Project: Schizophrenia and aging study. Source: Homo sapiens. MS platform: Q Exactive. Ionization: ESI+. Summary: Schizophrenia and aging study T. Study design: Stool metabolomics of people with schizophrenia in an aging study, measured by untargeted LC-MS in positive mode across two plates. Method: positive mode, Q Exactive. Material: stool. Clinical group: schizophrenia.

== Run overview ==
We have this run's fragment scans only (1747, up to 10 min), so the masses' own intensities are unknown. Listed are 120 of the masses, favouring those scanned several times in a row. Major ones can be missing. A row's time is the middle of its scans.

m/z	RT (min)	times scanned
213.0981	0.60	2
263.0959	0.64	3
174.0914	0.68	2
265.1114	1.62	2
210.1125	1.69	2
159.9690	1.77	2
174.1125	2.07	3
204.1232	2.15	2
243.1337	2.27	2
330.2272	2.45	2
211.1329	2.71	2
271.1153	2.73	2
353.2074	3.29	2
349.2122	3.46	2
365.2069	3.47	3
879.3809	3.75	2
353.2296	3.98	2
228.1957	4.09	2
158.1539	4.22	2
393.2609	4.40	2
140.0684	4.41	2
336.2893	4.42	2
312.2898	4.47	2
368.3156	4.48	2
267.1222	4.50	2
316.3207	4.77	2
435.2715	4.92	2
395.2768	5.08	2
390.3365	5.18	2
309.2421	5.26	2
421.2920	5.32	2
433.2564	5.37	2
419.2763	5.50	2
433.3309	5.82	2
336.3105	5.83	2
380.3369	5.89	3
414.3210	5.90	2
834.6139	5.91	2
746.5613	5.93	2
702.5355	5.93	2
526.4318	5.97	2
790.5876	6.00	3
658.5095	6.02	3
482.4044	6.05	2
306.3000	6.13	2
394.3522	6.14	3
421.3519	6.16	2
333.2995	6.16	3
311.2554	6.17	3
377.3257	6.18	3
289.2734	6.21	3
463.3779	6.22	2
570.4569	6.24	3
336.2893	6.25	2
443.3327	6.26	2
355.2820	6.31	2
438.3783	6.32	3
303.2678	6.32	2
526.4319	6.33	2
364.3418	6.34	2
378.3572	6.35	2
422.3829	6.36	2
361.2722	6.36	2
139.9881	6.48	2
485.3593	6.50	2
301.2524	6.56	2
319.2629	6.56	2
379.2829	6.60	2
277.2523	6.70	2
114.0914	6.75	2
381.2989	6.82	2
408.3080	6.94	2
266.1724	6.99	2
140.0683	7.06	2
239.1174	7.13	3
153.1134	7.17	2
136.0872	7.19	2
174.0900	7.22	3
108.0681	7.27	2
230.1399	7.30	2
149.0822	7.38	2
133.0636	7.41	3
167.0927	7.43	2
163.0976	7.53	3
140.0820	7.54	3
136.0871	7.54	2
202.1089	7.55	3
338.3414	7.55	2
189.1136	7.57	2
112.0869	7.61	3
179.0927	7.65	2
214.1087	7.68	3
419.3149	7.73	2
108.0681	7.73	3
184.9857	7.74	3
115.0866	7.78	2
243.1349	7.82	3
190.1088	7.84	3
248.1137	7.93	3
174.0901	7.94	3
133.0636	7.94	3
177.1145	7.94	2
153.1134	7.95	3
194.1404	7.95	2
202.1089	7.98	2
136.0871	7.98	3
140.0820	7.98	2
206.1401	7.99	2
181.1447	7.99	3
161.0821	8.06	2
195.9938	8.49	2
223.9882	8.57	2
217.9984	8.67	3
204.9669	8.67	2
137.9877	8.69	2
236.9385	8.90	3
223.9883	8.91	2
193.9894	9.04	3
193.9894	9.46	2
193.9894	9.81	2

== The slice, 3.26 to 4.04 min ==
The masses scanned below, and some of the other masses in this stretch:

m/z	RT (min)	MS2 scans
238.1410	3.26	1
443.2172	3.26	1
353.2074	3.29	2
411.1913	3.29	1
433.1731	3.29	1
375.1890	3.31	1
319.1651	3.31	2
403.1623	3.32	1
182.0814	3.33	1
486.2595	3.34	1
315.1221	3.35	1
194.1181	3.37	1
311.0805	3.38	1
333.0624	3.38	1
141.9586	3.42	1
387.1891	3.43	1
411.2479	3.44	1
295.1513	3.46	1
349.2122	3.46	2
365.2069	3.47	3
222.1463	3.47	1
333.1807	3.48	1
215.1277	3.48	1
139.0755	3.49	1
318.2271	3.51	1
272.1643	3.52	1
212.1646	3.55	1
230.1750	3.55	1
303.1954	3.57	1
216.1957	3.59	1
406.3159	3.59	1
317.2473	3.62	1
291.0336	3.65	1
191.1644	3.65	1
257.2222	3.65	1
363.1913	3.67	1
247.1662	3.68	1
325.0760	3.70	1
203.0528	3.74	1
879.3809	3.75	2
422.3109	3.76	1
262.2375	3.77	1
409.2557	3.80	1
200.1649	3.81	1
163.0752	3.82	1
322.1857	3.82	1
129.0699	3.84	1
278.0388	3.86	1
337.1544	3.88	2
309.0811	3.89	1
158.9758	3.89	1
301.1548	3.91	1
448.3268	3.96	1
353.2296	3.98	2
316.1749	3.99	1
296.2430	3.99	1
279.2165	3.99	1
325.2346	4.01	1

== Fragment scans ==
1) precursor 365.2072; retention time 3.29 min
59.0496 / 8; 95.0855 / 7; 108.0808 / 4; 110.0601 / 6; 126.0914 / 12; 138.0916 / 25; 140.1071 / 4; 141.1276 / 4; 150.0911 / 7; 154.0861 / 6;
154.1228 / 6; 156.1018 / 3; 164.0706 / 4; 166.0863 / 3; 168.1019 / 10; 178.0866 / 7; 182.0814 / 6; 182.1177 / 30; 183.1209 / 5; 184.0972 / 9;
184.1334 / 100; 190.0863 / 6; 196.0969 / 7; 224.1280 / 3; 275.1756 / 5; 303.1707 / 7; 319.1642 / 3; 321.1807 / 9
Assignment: Tentative composition C19H29N2O5+. A better scan would help confirm this. (p = 0.73).
Annotated peaks: m/z 59.0496 C3H7O+; m/z 95.0855 C7H11+; m/z 108.0808 C7H10N+; m/z 110.0601 C6H8NO+; m/z 126.0914 C7H12NO+; m/z 138.0916 C8H12NO+; m/z 150.0911 C9H12NO+; m/z 154.0861 C8H12NO2+; m/z 154.1228 C9H16NO+; m/z 168.1019 C9H14NO2+; m/z 178.0866 C10H12NO2+; m/z 182.0814 C9H12NO3+; m/z 182.1177 C10H16NO2+; m/z 184.0972 C9H14NO3+; m/z 184.1334 C10H18NO2+; m/z 190.0863 C11H12NO2+; m/z 196.0969 C10H14NO3+; m/z 275.1756 C16H23N2O2+ (loss of C3H6O3); m/z 303.1707 C17H23N2O3+ (loss of C2H6O2); m/z 321.1807 C17H25N2O4+ (loss of C2H4O)

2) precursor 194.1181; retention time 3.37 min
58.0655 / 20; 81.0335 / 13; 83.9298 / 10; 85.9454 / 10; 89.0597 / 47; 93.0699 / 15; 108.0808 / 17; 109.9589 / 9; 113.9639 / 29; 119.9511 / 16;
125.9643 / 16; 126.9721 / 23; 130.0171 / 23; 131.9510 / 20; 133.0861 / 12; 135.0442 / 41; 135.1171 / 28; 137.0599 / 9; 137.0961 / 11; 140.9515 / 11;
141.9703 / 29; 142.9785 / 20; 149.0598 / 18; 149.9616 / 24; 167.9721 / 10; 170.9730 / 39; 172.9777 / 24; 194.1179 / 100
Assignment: Tentative composition C11H16NO2+. A better scan would help confirm this.

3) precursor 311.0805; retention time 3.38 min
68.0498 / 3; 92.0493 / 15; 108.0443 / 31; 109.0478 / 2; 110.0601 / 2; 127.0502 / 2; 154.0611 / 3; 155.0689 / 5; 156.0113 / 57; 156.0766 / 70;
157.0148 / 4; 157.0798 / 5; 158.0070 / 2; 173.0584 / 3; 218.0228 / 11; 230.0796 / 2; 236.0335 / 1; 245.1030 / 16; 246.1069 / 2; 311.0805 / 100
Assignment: [M+H]+ of Sulfadimethoxine (C12H14N4O4S); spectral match. COc1cc(NS(=O)(=O)c2ccc(N)cc2)nc(OC)n1 The spectrum does not separate it from Sulfadoxine (COc1ncnc(NS(=O)(=O)c2ccc(N)cc2)c1OC).
Annotated peaks: m/z 92.0493 C6H6N+; m/z 108.0443 C6H6NO+; m/z 110.0601 C6H8NO+; m/z 127.0502 C5H7N2O2+; m/z 154.0611 C6H8N3O2+; m/z 156.0113 C6H6NO2S+; m/z 156.0766 C6H10N3O2+; m/z 218.0228 C6H8N3O4S+ (loss of C6H7N); m/z 245.1030 C12H13N4O2+ (loss of H2O2S); m/z 311.0805 precursor

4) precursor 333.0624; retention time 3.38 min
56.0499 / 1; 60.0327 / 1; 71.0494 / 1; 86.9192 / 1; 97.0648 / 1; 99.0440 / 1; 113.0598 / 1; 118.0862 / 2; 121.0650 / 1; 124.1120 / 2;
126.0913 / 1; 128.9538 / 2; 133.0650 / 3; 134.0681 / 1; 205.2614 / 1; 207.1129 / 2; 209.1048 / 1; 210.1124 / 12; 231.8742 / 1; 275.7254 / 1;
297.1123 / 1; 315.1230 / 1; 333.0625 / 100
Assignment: Appears at about the same time as scan 3, and the two masses fit one molecule, C12H14N4O4S, as [M+H]+ there and [M+Na]+ here. That would make the ion C12H14N4NaO4S+.

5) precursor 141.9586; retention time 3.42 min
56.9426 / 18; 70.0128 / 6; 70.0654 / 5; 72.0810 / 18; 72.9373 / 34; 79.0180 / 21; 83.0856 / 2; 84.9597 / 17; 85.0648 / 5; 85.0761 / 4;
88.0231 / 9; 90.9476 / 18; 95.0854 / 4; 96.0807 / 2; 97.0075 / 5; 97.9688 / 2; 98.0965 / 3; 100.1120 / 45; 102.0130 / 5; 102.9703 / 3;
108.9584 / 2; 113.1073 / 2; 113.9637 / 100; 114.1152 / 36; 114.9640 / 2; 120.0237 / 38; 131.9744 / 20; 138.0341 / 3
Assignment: Likely iron adduct ion: FeC3H4NO2+. (p = 0.97)

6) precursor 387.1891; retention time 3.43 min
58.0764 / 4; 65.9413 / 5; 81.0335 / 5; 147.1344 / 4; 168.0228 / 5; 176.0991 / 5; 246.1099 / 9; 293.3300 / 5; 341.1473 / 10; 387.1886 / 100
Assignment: Tentative composition C19H28N2NaO5+. A better scan would help confirm this.

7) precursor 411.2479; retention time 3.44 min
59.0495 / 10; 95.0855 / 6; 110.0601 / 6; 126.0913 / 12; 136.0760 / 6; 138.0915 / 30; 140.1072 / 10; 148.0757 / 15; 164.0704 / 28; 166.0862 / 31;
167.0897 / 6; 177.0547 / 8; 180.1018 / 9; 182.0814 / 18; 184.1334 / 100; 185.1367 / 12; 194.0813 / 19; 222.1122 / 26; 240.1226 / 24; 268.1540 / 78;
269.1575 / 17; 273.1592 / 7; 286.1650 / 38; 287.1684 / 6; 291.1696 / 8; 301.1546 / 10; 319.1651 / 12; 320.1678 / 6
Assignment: Tentative composition C21H35N2O6+. (p = 0.59).
Annotated peaks: m/z 59.0495 C3H7O+; m/z 95.0855 C7H11+; m/z 110.0601 C6H8NO+; m/z 126.0913 C7H12NO+; m/z 136.0760 C8H10NO+; m/z 138.0915 C8H12NO+; m/z 140.1072 C8H14NO+; m/z 148.0757 C9H10NO+; m/z 164.0704 C9H10NO2+; m/z 166.0862 C9H12NO2+; m/z 177.0547 C10H9O3+; m/z 180.1018 C10H14NO2+; m/z 182.0814 C9H12NO3+; m/z 184.1334 C10H18NO2+; m/z 194.0813 C10H12NO3+; m/z 222.1122 C12H16NO3+; m/z 240.1226 C12H18NO4+; m/z 268.1540 C14H22NO4+; m/z 286.1650 C14H24NO5+; m/z 291.1696 C16H23N2O3+

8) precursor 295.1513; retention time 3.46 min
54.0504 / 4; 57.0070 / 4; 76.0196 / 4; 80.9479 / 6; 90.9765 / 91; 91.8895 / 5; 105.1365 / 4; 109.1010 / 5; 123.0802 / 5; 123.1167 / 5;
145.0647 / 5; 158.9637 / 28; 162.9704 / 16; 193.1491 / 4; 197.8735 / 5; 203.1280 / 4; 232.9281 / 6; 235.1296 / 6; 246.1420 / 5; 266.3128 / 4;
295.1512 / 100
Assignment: Composition C14H24NaO5+; not identified further. Another ion of the same compound would help confirm this. Some main peaks are unassigned, so the spectrum may be mixed.

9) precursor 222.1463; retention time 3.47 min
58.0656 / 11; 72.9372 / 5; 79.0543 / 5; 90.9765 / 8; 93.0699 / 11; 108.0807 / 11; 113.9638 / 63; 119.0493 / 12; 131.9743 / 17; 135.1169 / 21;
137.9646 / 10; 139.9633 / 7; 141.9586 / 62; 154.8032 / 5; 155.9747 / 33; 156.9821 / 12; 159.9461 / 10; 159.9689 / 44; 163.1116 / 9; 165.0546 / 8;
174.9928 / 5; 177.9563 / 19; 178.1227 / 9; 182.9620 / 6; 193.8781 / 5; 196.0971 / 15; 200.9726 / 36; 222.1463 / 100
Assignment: Composition C11H21NNaO2+; not identified further. Another ion of the same compound would help confirm this. Some main peaks are unassigned, so the spectrum may be mixed.

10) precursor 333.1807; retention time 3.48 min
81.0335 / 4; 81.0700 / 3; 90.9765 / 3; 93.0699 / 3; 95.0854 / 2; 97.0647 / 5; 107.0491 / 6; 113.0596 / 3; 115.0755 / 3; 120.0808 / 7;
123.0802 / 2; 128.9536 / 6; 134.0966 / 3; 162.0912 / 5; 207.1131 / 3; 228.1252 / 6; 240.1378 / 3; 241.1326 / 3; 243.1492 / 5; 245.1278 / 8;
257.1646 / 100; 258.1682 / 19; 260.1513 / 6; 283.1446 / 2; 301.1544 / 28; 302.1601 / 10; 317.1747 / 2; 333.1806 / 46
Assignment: Likely formula C18H24N2O4 ([M+H]+, ion C18H25N2O4+). (p = 0.95).
Annotated peaks: m/z 81.0335 C5H5O+; m/z 97.0647 C6H9O+; m/z 107.0491 C7H7O+; m/z 120.0808 C8H10N+; m/z 162.0912 C10H12NO+; m/z 243.1492 C15H19N2O+ (loss of C3H6O3); m/z 245.1278 C14H17N2O2+ (loss of C4H8O2); m/z 257.1646 C16H21N2O+ (loss of C2H4O3); m/z 301.1544 C17H21N2O3+ (loss of CH4O); m/z 333.1806 precursor

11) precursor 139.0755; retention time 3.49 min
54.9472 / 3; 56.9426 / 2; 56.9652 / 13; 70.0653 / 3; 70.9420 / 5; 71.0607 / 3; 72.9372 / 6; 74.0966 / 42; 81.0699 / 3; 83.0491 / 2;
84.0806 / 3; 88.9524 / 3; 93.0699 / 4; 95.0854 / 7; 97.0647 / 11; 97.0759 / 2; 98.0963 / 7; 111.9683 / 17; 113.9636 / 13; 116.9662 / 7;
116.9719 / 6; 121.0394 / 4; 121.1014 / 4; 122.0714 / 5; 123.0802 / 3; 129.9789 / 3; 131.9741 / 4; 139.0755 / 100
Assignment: Tentative composition C8H11O2+. Another ion of the same compound would help confirm this.

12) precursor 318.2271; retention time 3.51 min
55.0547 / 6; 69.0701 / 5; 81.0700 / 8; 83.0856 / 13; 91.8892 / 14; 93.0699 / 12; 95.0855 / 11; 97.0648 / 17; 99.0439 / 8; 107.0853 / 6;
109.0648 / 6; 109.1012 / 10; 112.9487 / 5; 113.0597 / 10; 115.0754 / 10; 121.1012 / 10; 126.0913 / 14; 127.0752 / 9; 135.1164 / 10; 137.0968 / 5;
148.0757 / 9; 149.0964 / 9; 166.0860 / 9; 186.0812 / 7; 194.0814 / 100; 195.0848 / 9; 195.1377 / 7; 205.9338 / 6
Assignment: Tentative composition C16H32NO5+. Another ion of the same compound would help confirm this. Some main peaks are unassigned, so the spectrum may be mixed.

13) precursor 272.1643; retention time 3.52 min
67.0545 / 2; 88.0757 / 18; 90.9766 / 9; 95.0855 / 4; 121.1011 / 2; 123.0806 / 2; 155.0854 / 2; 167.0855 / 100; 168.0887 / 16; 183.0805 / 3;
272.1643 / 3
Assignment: Diphenhydramine-N-oxide, C[N+](C)([O-])CCOC(c1ccccc1)c1ccccc1; C17H21NO2, [M+H]+. No standard was run. (p = 0.90).
Annotated peaks: m/z 88.0757 C4H10NO+ (piece *CC[N+](C)(C)[O-]); m/z 167.0855 C13H11+ (piece *C(c1ccccc1)c1ccccc1); m/z 272.1643 precursor
Chance of each structure for C17H21NO2 [M+H]+: Diphenhydramine-N-oxide, C[N+](C)([O-])CCOC(c1ccccc1)c1ccccc1 (0.90); something else (0.10)

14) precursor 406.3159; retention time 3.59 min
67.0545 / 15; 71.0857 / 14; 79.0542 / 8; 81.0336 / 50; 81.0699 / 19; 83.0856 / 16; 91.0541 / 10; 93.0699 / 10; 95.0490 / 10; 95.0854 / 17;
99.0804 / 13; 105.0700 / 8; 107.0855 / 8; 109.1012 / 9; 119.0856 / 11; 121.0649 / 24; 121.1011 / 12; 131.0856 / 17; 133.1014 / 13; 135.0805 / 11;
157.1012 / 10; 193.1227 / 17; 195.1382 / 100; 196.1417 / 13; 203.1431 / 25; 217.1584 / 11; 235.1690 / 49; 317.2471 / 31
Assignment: Likely formula C21H40O6 ([M+NH4]+, ion C21H44NO6+). (p = 0.93).
Annotated peaks: m/z 67.0545 C5H7+; m/z 71.0857 C5H11+; m/z 79.0542 C6H7+; m/z 81.0336 C5H5O+; m/z 81.0699 C6H9+; m/z 83.0856 C6H11+; m/z 91.0541 C7H7+; m/z 93.0699 C7H9+; m/z 95.0490 C6H7O+; m/z 95.0854 C7H11+; m/z 99.0804 C6H11O+; m/z 105.0700 C8H9+; m/z 107.0855 C8H11+; m/z 109.1012 C8H13+; m/z 119.0856 C9H11+; m/z 121.0649 C8H9O+; m/z 121.1011 C9H13+; m/z 131.0856 C10H11+; m/z 133.1014 C10H13+; m/z 135.0805 C9H11O+; m/z 157.1012 C12H13+; m/z 193.1227 C12H17O2+; m/z 195.1382 C12H19O2+; m/z 203.1431 C14H19O+; m/z 217.1584 C15H21O+; m/z 317.2471 C21H33O2+

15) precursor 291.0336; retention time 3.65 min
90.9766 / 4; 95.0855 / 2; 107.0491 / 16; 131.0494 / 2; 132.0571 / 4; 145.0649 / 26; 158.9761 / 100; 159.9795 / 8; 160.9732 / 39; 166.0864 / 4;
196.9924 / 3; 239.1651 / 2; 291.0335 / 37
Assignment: Tentative composition C16H13Cl2O+. (p = 0.89).
Annotated peaks: m/z 107.0491 C7H7O+; m/z 145.0649 C10H9O+; m/z 158.9761 C7H5Cl2+; m/z 291.0335 precursor

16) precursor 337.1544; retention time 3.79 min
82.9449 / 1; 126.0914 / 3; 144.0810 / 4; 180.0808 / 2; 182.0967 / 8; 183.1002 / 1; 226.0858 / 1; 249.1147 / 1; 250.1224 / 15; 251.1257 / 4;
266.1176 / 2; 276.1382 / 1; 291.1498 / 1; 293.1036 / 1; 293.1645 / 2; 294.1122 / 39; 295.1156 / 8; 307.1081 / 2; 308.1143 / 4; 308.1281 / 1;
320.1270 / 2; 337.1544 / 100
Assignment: Likely formula C20H20N2O3 ([M+H]+, ion C20H21N2O3+). (p = 0.86).
Annotated peaks: m/z 126.0914 C7H12NO+; m/z 144.0810 C10H10N+; m/z 180.0808 C13H10N+; m/z 182.0967 C13H12N+; m/z 250.1224 C17H16NO+ (loss of C3H5NO2); m/z 266.1176 C17H16NO2+ (loss of C3H5NO); m/z 293.1645 C19H21N2O+ (loss of CO2); m/z 294.1122 C18H16NO3+ (loss of C2H5N); m/z 307.1081 C18H15N2O3+ (loss of C2H6); m/z 337.1544 precursor

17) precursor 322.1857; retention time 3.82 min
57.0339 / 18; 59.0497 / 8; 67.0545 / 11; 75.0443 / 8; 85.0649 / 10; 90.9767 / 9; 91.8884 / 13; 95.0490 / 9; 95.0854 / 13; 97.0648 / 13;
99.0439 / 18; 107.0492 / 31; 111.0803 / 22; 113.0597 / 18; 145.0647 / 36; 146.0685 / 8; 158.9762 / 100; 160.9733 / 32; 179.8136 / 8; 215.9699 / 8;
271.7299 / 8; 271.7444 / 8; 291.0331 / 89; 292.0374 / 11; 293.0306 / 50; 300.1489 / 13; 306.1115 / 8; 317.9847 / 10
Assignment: Tentative composition C14H28NO7+. The call may need more than this one scan. Some main peaks are unassigned, so the spectrum may be mixed.

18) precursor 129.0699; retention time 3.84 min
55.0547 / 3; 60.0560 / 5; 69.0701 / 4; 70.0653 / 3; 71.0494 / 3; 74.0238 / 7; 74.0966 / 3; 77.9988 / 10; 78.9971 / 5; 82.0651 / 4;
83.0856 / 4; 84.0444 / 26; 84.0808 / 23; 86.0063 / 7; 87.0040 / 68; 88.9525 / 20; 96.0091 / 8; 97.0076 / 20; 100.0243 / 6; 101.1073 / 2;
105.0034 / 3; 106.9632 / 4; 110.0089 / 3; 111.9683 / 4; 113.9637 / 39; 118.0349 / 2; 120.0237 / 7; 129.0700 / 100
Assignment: Formula: undetermined. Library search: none.

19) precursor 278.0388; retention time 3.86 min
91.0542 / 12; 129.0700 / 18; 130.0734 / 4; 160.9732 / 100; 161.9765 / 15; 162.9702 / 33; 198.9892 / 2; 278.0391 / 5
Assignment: Likely inorganic or metal-containing ion. (p = 0.80)

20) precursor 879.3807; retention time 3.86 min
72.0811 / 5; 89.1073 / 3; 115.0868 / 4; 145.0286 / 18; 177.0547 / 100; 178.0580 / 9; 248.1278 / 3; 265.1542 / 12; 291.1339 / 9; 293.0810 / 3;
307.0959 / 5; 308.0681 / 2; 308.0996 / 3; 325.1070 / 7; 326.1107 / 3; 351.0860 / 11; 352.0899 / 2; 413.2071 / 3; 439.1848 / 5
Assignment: Tentative composition C48H55N4O12+. (p = 0.89).
Annotated peaks: m/z 72.0811 C4H10N+; m/z 145.0286 C9H5O2+; m/z 177.0547 C10H9O3+; m/z 265.1542 C14H21N2O3+; m/z 291.1339 C15H19N2O4+; m/z 307.0959 C19H15O4+; m/z 325.1070 C19H17O5+; m/z 351.0860 C20H15O6+

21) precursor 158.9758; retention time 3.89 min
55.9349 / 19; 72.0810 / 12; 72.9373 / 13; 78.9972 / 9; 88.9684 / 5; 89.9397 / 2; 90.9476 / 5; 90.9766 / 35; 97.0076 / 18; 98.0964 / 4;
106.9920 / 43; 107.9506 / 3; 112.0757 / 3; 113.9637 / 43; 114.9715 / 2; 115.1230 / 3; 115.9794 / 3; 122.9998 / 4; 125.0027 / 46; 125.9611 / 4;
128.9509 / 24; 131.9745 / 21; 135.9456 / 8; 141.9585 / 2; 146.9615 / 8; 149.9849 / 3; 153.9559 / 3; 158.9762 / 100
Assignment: Formula: undetermined. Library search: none.

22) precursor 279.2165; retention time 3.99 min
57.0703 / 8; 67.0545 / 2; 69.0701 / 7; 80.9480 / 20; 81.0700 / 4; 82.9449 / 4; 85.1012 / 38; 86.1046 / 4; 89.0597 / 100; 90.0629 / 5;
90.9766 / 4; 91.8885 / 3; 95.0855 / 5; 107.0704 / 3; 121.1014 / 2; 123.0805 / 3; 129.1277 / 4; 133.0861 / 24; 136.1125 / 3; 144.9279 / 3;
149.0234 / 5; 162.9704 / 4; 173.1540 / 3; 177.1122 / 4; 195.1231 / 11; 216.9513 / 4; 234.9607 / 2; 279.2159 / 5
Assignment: Composition C14H31O5+; not identified further. (p = 1.00). Class: Organooxygen compounds.
Annotated peaks: m/z 57.0703 C4H9+; m/z 69.0701 C5H9+; m/z 85.1012 C6H13+; m/z 89.0597 C4H9O2+; m/z 95.0855 C7H11+; m/z 129.1277 C8H17O+; m/z 133.0861 C6H13O3+; m/z 195.1231 C8H19O5+ (loss of C6H12); m/z 279.2159 precursor

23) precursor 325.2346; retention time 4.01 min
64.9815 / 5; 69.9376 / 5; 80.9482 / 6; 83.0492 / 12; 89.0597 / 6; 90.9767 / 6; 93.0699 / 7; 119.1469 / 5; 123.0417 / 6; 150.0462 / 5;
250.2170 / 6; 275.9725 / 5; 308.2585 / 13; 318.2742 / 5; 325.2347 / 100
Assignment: Tentative composition C17H34NaO4+.

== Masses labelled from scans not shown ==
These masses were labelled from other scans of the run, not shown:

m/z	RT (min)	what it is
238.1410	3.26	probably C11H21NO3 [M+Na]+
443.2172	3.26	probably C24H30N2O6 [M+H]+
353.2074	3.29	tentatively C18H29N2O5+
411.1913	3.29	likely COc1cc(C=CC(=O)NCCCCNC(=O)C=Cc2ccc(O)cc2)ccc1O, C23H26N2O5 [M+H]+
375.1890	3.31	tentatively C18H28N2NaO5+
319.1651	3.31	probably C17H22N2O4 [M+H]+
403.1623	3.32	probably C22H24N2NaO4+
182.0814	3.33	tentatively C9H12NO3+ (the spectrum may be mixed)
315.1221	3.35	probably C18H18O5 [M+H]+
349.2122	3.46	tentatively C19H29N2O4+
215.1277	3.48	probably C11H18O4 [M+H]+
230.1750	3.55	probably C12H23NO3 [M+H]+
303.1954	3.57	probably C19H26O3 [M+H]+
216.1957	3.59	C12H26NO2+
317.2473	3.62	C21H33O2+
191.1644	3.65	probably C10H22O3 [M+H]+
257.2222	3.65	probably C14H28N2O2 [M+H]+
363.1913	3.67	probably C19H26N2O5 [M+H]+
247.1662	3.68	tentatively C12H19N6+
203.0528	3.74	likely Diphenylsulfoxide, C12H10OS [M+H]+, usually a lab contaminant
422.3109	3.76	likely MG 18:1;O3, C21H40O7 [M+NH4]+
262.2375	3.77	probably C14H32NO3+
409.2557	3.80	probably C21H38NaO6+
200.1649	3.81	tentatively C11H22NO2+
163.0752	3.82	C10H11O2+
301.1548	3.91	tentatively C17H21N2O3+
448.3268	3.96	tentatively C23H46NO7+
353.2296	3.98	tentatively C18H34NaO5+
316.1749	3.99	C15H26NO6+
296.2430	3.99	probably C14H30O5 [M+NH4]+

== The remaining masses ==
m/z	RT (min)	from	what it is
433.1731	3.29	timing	probably [M+Na]+ of the molecule that gives 411.1913 (C23H26N2O5)
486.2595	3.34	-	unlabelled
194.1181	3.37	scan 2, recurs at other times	tentatively C11H16NO2+ (perhaps background, or a peak's tail)
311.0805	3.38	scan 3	putatively Sulfadimethoxine or an isomer, C12H14N4O4S [M+H]+, often an added standard
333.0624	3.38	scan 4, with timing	probably [M+Na]+ of the molecule that gives 311.0805 (putatively Sulfadimethoxine or an isomer), often an added standard
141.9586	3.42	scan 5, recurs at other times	probably an iron adduct ion (perhaps background, or a peak's tail)
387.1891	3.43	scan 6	tentatively C19H28N2NaO5+
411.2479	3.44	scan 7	tentatively C21H35N2O6+
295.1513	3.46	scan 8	probably C14H24NaO5+ (the spectrum may be mixed)
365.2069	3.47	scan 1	tentatively C19H29N2O5+
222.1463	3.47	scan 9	probably C11H21NNaO2+ (the spectrum may be mixed)
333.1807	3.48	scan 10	probably C18H24N2O4 [M+H]+
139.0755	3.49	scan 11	tentatively C8H11O2+
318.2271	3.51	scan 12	tentatively C16H32NO5+ (the spectrum may be mixed)
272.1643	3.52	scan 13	Diphenhydramine-N-oxide, C17H21NO2 [M+H]+
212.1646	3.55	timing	probably [M+H-H2O]+ of the molecule that gives 230.1750 (C12H23NO3)
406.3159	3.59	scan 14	probably C21H40O6 [M+NH4]+
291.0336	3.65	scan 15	tentatively C16H13Cl2O+
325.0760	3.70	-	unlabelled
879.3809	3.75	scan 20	tentatively C48H55N4O12+
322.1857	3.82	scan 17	tentatively C14H28NO7+ (the spectrum may be mixed)
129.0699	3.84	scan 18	unlabelled
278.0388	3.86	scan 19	probably an inorganic or metal-containing ion
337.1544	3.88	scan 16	probably C20H20N2O3 [M+H]+
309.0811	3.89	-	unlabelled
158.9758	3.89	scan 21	unlabelled
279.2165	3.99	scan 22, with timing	probably [M+H]+ of the molecule that gives 296.2430 (C14H30O5)
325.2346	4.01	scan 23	tentatively C17H34NaO4+

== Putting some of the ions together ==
- At 3.29 min, 2 masses probably come from one molecule, likely COc1cc(C=CC(=O)NCCCCNC(=O)C=Cc2ccc(O)cc2)ccc1O (C23H26N2O5): 411.1913 [M+H]+ and 433.1731 [M+Na]+.
- At 3.38 min, 2 masses probably come from one molecule, putatively Sulfadimethoxine or an isomer (C12H14N4O4S), often an added standard: 311.0805 [M+H]+ and 333.0624 [M+Na]+.
- At 3.55 min, 2 masses probably come from one molecule, C12H23NO3: 230.1750 [M+H]+ and 212.1646 [M+H-H2O]+.
- At 3.99 min, 2 masses probably come from one molecule, C14H30O5: 296.2430 [M+NH4]+ and 279.2165 [M+H]+.